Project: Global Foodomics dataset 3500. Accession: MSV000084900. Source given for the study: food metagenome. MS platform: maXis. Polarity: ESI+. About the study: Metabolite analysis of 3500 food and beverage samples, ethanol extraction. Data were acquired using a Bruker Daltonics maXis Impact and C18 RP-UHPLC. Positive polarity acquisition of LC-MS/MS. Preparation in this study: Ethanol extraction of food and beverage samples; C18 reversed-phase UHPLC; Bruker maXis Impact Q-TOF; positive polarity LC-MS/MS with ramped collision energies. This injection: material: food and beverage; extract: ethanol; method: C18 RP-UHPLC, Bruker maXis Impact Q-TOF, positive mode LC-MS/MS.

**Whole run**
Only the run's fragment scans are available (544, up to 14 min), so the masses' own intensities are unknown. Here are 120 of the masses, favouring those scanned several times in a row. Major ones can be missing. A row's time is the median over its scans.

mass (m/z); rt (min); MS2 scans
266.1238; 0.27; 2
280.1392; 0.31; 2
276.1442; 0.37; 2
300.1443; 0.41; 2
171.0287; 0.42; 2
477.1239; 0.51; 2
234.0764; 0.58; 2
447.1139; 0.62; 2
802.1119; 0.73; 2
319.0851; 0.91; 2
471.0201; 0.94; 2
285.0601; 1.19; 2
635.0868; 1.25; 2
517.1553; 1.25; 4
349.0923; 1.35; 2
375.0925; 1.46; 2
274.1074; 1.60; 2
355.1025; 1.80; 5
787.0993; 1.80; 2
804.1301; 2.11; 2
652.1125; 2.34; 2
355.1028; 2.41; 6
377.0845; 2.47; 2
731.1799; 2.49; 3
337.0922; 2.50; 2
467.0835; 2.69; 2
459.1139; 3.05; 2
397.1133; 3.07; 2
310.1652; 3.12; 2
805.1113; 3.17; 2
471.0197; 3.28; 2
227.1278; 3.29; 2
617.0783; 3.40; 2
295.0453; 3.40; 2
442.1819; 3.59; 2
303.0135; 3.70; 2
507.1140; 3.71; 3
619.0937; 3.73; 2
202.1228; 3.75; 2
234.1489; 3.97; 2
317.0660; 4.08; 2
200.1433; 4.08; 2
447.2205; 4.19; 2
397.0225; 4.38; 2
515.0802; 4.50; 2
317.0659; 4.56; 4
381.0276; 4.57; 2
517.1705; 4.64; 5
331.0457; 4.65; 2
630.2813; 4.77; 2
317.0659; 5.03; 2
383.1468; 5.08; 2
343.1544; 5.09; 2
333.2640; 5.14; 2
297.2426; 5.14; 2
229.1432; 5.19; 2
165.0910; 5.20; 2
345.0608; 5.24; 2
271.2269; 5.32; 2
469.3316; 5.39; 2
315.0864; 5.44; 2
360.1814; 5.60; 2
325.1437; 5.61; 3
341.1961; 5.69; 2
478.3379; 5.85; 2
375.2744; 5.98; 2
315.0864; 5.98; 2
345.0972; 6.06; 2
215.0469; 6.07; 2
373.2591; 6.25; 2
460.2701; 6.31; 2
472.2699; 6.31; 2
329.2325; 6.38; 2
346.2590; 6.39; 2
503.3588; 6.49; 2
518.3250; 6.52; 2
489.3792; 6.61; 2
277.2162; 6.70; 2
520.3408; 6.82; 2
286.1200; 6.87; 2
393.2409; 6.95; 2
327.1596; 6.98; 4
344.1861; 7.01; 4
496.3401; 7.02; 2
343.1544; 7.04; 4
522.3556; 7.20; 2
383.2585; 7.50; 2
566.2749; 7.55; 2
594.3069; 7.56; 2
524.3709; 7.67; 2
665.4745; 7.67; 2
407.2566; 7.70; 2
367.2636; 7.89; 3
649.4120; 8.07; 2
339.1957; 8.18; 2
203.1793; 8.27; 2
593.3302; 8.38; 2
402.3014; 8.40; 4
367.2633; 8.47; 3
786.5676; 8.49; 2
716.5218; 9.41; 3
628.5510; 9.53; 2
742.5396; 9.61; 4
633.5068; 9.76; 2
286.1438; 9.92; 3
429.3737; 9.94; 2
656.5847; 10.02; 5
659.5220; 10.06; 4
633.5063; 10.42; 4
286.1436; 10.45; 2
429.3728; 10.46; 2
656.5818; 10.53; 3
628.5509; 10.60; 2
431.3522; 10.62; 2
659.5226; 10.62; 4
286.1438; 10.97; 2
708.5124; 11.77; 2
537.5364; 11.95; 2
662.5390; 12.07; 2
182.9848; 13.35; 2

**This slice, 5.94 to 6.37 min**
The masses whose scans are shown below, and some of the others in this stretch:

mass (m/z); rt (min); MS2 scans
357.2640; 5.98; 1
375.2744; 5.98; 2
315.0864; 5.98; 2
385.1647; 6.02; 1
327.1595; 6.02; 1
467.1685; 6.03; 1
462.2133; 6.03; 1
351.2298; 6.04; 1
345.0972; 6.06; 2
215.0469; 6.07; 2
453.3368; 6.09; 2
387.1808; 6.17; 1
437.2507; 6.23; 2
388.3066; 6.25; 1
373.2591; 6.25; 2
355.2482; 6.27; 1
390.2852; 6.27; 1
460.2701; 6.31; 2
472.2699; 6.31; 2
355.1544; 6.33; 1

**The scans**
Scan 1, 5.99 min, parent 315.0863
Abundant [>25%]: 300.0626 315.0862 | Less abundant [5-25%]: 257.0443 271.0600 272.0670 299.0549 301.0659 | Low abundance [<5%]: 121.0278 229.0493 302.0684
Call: Putatively Jaranol (C17H14O6, [M+H]+): COc1cc(O)c2c(=O)c(OC)c(-c3ccc(O)cc3)oc2c1.
Peaks:
  121.0278 C7H5O2+
  229.0493 C13H9O4+ loss of C4H6O2
  257.0443 C14H9O5+ loss of C3H6O
  271.0600 C15H11O5+ loss of C2H4O
  272.0670 C15H12O5+•
  299.0549 C16H11O6+ loss of CH4
  300.0626 C16H12O6+•
  315.0862 C17H15O6+ (precursor)

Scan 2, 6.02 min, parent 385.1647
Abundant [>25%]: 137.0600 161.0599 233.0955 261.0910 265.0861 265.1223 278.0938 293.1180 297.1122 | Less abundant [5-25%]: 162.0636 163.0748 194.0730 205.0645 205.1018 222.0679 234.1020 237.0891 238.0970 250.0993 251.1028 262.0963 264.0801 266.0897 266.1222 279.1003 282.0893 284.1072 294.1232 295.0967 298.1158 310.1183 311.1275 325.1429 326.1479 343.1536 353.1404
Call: Tentatively COc1cc(-c2oc3c(OC)cc(CCCOC(C)=O)cc3c2C)ccc1O (C22H24O6, [M+H]+). Estimated probability 0.69.
Structure candidates for C22H24O6 [M+H]+, most likely first:
  COc1cc(-c2oc3c(OC)cc(CCCOC(C)=O)cc3c2C)ccc1O, p=0.69
  not listed, p=0.31
Peaks:
  137.0600 C8H9O2+
  161.0599 C10H9O2+
  163.0748 C10H11O2+
  205.0645 C15H9O+
  205.1018 C16H13+
  222.0679 C15H10O2+•
  233.0955 C17H13O+
  250.0993 C17H14O2+•
  265.0861 C17H13O3+
  265.1223 C18H17O2+
  278.0938 C18H14O3+•
  279.1003 C18H15O3+
  293.1180 C19H17O3+ loss of C3H8O3
  295.0967 C18H15O4+ loss of C4H10O2
  297.1122 C18H17O4+ loss of C4H8O2
  311.1275 C19H19O4+ loss of C3H6O2
  325.1429 C20H21O4+ loss of C2H4O2
  343.1536 C20H23O5+ loss of C2H2O

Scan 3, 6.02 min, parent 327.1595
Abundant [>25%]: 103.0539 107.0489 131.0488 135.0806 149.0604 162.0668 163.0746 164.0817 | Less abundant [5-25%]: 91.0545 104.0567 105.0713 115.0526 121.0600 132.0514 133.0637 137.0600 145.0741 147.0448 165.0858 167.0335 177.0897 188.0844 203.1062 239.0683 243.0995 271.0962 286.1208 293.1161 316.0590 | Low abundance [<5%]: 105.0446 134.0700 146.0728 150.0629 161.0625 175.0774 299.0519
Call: The ion is C20H23O4+. Estimated probability 1.00.
Peaks:
  91.0545 C7H7+
  103.0539 C8H7+
  107.0489 C7H7O+
  131.0488 C9H7O+
  135.0806 C9H11O+
  137.0600 C8H9O2+
  147.0448 C9H7O2+
  149.0604 C9H9O2+
  162.0668 C10H10O2+•
  163.0746 C10H11O2+
  167.0335 C8H7O4+
  203.1062 C13H15O2+
  271.0962 C16H15O4+ loss of C4H8
  286.1208 C17H18O4+•
  293.1161 C19H17O3+

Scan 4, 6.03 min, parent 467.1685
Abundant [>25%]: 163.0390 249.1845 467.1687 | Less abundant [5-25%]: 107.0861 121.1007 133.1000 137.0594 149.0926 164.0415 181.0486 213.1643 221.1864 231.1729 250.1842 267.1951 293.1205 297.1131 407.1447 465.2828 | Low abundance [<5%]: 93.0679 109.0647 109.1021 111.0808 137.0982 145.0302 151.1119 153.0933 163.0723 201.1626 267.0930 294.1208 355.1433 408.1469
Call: Tentative composition C24H28NaO8+. Estimated probability 0.55.
Peaks:
  107.0861 C8H11+
  109.0647 C7H9O+
  109.1021 C8H13+
  111.0808 C7H11O+
  121.1007 C9H13+
  137.0594 C8H9O2+
  149.0926 C8H14NaO+
  151.1119 C10H15O+
  163.0390 C9H7O3+
  163.0723 C8H12NaO2+
  181.0486 C9H9O4+
  213.1643 C16H21+
  249.1845 C16H25O2+
  297.1131 C18H17O4+
  407.1447 C22H24NaO6+ loss of C2H4O2
  467.1687 C24H28NaO8+ (precursor)

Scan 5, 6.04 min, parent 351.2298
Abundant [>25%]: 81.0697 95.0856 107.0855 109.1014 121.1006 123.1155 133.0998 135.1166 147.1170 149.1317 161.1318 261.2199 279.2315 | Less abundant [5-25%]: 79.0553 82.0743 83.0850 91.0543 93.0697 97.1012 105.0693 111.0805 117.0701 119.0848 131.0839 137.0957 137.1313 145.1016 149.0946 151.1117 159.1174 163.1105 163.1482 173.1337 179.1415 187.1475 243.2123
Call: Small ions: 163.1482 C12H19+, 161.1318 C12H17+, 151.1117 C10H15O+, 147.1170 C11H15+, 145.1016 C11H13+, 135.1166 C10H15+, 121.1006 C9H13+, 119.0848 C9H11+, 117.0701 C9H9+, 111.0805 C7H11O+, 109.1014 C8H13+, 107.0855 C8H11+, 105.0693 C8H9+, 97.1012 C7H13+, 95.0856 C7H11+, 93.0697 C7H9+, 91.0543 C7H7+, 83.0850 C6H11+, 81.0697 C6H9+. Often a marker: 91.0543 (benzyl or tropylium); isomers are possible.

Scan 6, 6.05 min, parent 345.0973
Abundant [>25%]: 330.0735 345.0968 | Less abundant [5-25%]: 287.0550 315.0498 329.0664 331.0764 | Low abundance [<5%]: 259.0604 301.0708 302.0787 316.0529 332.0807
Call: Tentatively Pachypodol, COc1cc(O)c2c(=O)c(OC)c(-c3ccc(O)c(OC)c3)oc2c1 (C18H16O7, [M+H]+). Estimated probability 0.50.
Structure candidates for C18H16O7 [M+H]+, most likely first:
  Pachypodol, COc1cc(O)c2c(=O)c(OC)c(-c3ccc(O)c(OC)c3)oc2c1, p=0.50
  Ayanin, COc1cc(O)c2c(=O)c(OC)c(-c3ccc(OC)c(O)c3)oc2c1, p=0.11
  not listed, p=0.39
Peaks:
  259.0604 C14H11O5+ loss of C4H6O2
  287.0550 C15H11O6+ loss of C3H6O
  301.0708 C16H13O6+ loss of C2H4O
  315.0498 C16H11O7+ loss of C2H6
  329.0664 C17H13O7+ loss of CH4
  330.0735 C17H14O7+•
  345.0968 C18H17O7+ (precursor)

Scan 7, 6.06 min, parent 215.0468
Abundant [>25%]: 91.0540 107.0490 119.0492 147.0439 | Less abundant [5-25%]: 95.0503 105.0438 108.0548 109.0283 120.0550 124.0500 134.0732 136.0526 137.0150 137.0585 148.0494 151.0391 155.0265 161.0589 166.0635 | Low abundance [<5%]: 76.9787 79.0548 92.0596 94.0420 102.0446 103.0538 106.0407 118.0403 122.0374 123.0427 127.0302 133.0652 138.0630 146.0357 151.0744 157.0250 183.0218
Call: Ion C10H12ClO3+, likely [M+H]+ of C10H11ClO3; structure open. Estimated probability 0.94. Class: Phenols.
Structure candidates for C10H11ClO3 [M+H]+, most likely first:
  COc1cc(CC(=O)CCl)ccc1O (in silico), p=0.12
  not listed, p=0.88
Peaks:
  91.0540 C7H7+
  107.0490 C7H7O+
  109.0283 C6H5O2+
  119.0492 C8H7O+ loss of C2H5ClO2
  127.0302 C7H8Cl+ loss of C3H4O3
  137.0150 C8H6Cl+ loss of C2H6O3
  147.0439 C9H7O2+
  151.0391 C8H7O3+ loss of C2H5Cl
  155.0265 C8H8ClO+ loss of C2H4O2
  161.0589 C10H9O2+

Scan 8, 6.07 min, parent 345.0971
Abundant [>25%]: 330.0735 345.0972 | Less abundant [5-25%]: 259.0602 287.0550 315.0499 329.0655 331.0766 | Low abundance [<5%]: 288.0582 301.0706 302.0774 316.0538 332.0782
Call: Tentatively Pachypodol, COc1cc(O)c2c(=O)c(OC)c(-c3ccc(O)c(OC)c3)oc2c1 (C18H16O7, [M+H]+). Estimated probability 0.50. Class: Flavonoids.
Structure candidates for C18H16O7 [M+H]+, most likely first:
  Pachypodol, COc1cc(O)c2c(=O)c(OC)c(-c3ccc(O)c(OC)c3)oc2c1, p=0.50
  Ayanin, COc1cc(O)c2c(=O)c(OC)c(-c3ccc(OC)c(O)c3)oc2c1, p=0.11
  not listed, p=0.39
Peaks:
  259.0602 C14H11O5+ loss of C4H6O2
  287.0550 C15H11O6+ loss of C3H6O
  301.0706 C16H13O6+ loss of C2H4O
  315.0499 C16H11O7+ loss of C2H6
  329.0655 C17H13O7+ loss of CH4
  330.0735 C17H14O7+•
  345.0972 C18H17O7+ (precursor)

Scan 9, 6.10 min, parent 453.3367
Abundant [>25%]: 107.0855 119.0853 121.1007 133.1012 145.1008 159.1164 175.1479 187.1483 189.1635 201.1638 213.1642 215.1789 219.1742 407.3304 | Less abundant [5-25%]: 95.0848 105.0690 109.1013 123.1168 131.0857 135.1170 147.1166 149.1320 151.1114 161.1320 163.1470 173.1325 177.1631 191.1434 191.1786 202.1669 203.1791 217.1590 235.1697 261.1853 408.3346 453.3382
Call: The ion is C30H45O3+. Estimated probability 1.00.
Peaks:
  95.0848 C7H11+
  105.0690 C8H9+
  107.0855 C8H11+
  109.1013 C8H13+
  119.0853 C9H11+
  121.1007 C9H13+
  123.1168 C9H15+
  131.0857 C10H11+
  133.1012 C10H13+
  135.1170 C10H15+
  145.1008 C11H13+
  147.1166 C11H15+
  149.1320 C11H17+
  151.1114 C10H15O+
  159.1164 C12H15+
  161.1320 C12H17+
  173.1325 C13H17+
  175.1479 C13H19+
  177.1631 C13H21+
  187.1483 C14H19+
  189.1635 C14H21+
  191.1434 C13H19O+
  191.1786 C14H23+
  201.1638 C15H21+
  203.1791 C15H23+
  213.1642 C16H21+
  215.1789 C16H23+
  217.1590 C15H21O+
  219.1742 C15H23O+
  235.1697 C15H23O2+
  261.1853 C17H25O2+
  407.3304 C29H43O+ loss of CH2O2
  453.3382 C30H45O3+ (precursor)

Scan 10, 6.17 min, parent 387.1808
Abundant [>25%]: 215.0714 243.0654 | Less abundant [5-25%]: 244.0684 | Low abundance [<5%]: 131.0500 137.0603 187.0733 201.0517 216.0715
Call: Tentative composition C22H27O6+. Estimated probability 0.87.
Peaks:
  137.0603 C8H9O2+
  243.0654 C14H11O4+

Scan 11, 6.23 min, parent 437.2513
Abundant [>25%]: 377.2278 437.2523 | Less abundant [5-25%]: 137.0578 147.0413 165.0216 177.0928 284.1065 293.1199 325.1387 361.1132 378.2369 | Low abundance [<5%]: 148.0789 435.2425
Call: Tentative composition C22H38NaO7+.

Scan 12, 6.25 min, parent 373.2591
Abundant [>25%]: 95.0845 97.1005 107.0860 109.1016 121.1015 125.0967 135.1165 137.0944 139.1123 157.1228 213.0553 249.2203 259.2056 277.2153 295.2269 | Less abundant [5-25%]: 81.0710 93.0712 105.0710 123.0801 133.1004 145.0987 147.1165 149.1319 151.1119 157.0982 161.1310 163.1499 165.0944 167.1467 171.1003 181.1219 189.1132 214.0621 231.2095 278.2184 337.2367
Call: Ion C20H37O6+, likely [M+H]+ of C20H36O6; structure open. A better scan would help confirm this. Estimated probability 0.91.
Peaks:
  95.0845 C7H11+
  97.1005 C7H13+
  107.0860 C8H11+
  109.1016 C8H13+
  121.1015 C9H13+
  123.0801 C8H11O+
  125.0967 C8H13O+
  133.1004 C10H13+
  135.1165 C10H15+
  139.1123 C9H15O+
  147.1165 C11H15+
  149.1319 C11H17+
  151.1119 C10H15O+
  157.1228 C9H17O2+
  181.1219 C11H17O2+
  249.2203 C17H29O+
  259.2056 C18H27O+
  277.2153 C18H29O2+
  295.2269 C18H31O3+ loss of C2H6O3
  337.2367 C20H33O4+ loss of 2 H2O

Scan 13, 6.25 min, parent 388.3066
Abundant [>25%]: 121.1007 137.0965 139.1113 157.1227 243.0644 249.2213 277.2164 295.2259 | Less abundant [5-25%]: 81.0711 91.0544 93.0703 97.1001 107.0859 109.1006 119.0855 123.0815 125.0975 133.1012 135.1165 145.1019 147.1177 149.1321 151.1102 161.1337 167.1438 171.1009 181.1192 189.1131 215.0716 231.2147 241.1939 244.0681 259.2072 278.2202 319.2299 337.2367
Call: Tentative composition C21H42NO5+. Estimated probability 0.52.
Peaks:
  91.0544 C7H7+
  93.0703 C7H9+
  97.1001 C7H13+
  107.0859 C8H11+
  109.1006 C8H13+
  119.0855 C9H11+
  121.1007 C9H13+
  133.1012 C10H13+
  135.1165 C10H15+
  137.0965 C9H13O+
  139.1113 C9H15O+
  145.1019 C11H13+
  147.1177 C11H15+
  149.1321 C11H17+
  157.1227 C9H17O2+
  167.1438 C11H19O+
  171.1009 C9H15O3+
  241.1939 C18H25+
  277.2164 C18H29O2+
  295.2259 C18H31O3+

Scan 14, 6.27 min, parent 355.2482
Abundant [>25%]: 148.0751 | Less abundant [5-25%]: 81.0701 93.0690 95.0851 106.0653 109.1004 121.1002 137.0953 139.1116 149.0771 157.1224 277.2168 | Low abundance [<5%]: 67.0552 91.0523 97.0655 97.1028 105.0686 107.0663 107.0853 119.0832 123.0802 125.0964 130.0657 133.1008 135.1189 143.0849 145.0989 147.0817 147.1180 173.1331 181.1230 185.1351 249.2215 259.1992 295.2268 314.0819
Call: The ion is C20H35O5+. Another ion of the same compound would help confirm this. Some main peaks are unassigned, so the spectrum may be mixed.

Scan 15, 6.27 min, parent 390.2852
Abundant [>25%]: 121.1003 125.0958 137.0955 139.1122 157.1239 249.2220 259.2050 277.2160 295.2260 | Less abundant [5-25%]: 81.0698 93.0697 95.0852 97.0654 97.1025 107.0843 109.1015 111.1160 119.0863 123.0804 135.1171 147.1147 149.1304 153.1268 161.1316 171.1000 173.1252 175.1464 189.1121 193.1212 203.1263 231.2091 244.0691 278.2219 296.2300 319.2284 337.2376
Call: Appears at about the same time as scan 12, and together they fit one molecule, C20H36O6, as [M+H]+ there and [M+NH4]+ here. That would make the ion C20H40NO6+.
Peaks:
  81.0698 C6H9+
  93.0697 C7H9+
  95.0852 C7H11+
  97.0654 C6H9O+
  109.1015 C8H13+
  111.1160 C8H15+
  119.0863 C9H11+
  121.1003 C9H13+
  123.0804 C8H11O+
  125.0958 C8H13O+
  135.1171 C10H15+
  137.0955 C9H13O+
  139.1122 C9H15O+
  153.1268 C10H17O+
  161.1316 C12H17+
  189.1121 C9H17O4+
  249.2220 C17H29O+
  259.2050 C18H27O+
  277.2160 C18H29O2+
  295.2260 C18H31O3+
  337.2376 C20H33O4+ loss of 2 H2O + NH3

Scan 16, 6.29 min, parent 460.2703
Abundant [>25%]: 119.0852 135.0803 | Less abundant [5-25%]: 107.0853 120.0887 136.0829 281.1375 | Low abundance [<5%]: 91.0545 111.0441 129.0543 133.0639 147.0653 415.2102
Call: Small ions: 135.0803 C9H11O+, 119.0852 C9H11+, 107.0853 C8H11+. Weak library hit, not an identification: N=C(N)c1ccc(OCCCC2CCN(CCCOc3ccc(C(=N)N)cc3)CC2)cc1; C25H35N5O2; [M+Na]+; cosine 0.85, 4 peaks.

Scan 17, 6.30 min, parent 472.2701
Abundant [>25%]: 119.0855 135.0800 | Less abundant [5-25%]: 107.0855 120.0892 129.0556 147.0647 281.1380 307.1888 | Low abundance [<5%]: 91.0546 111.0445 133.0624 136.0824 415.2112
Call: Small ions: 119.0855 C9H11+, 107.0855 C8H11+.

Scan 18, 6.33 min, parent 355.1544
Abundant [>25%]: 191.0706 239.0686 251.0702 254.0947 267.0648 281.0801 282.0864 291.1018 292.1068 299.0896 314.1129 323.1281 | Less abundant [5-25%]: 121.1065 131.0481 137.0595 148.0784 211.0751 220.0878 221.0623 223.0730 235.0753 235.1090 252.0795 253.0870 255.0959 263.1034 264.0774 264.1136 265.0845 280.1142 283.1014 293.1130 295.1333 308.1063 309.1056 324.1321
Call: Ion C21H23O5+, likely [M+H]+ of C21H22O5; structure open.

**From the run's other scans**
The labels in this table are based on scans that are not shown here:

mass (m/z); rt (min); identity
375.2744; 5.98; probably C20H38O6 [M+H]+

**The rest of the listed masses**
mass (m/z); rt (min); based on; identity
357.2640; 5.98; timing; probably [M+H-H2O]+ of the molecule that gives 375.2744 (C20H38O6)
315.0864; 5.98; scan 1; putatively Jaranol, C17H14O6 [M+H]+
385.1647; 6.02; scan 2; tentatively COc1cc(-c2oc3c(OC)cc(CCCOC(C)=O)cc3c2C)ccc1O, C22H24O6 [M+H]+
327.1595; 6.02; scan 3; C20H23O4+
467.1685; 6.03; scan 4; tentatively C24H28NaO8+
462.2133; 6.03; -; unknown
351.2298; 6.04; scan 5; unknown
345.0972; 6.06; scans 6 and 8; tentatively Pachypodol, C18H16O7 [M+H]+
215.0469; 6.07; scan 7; probably C10H11ClO3 [M+H]+
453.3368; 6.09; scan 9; C30H45O3+
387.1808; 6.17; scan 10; tentatively C22H27O6+
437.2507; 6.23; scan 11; tentatively C22H38NaO7+
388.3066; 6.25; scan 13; tentatively C21H42NO5+
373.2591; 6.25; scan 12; probably C20H36O6 [M+H]+
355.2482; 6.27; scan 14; probably C20H35O5+ (the spectrum may be mixed)
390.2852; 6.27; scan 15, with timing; probably [M+NH4]+ of the molecule that gives 373.2591 (C20H36O6)
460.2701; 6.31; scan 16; unknown
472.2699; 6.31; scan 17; unknown
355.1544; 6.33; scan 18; probably C21H22O5 [M+H]+

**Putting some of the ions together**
- At 5.98 min, 2 masses probably come from one molecule, C20H38O6: 375.2744 [M+H]+ and 357.2640 [M+H-H2O]+.
- At 6.25 min, 2 masses probably come from one molecule, C20H36O6: 373.2591 [M+H]+ and 390.2852 [M+NH4]+.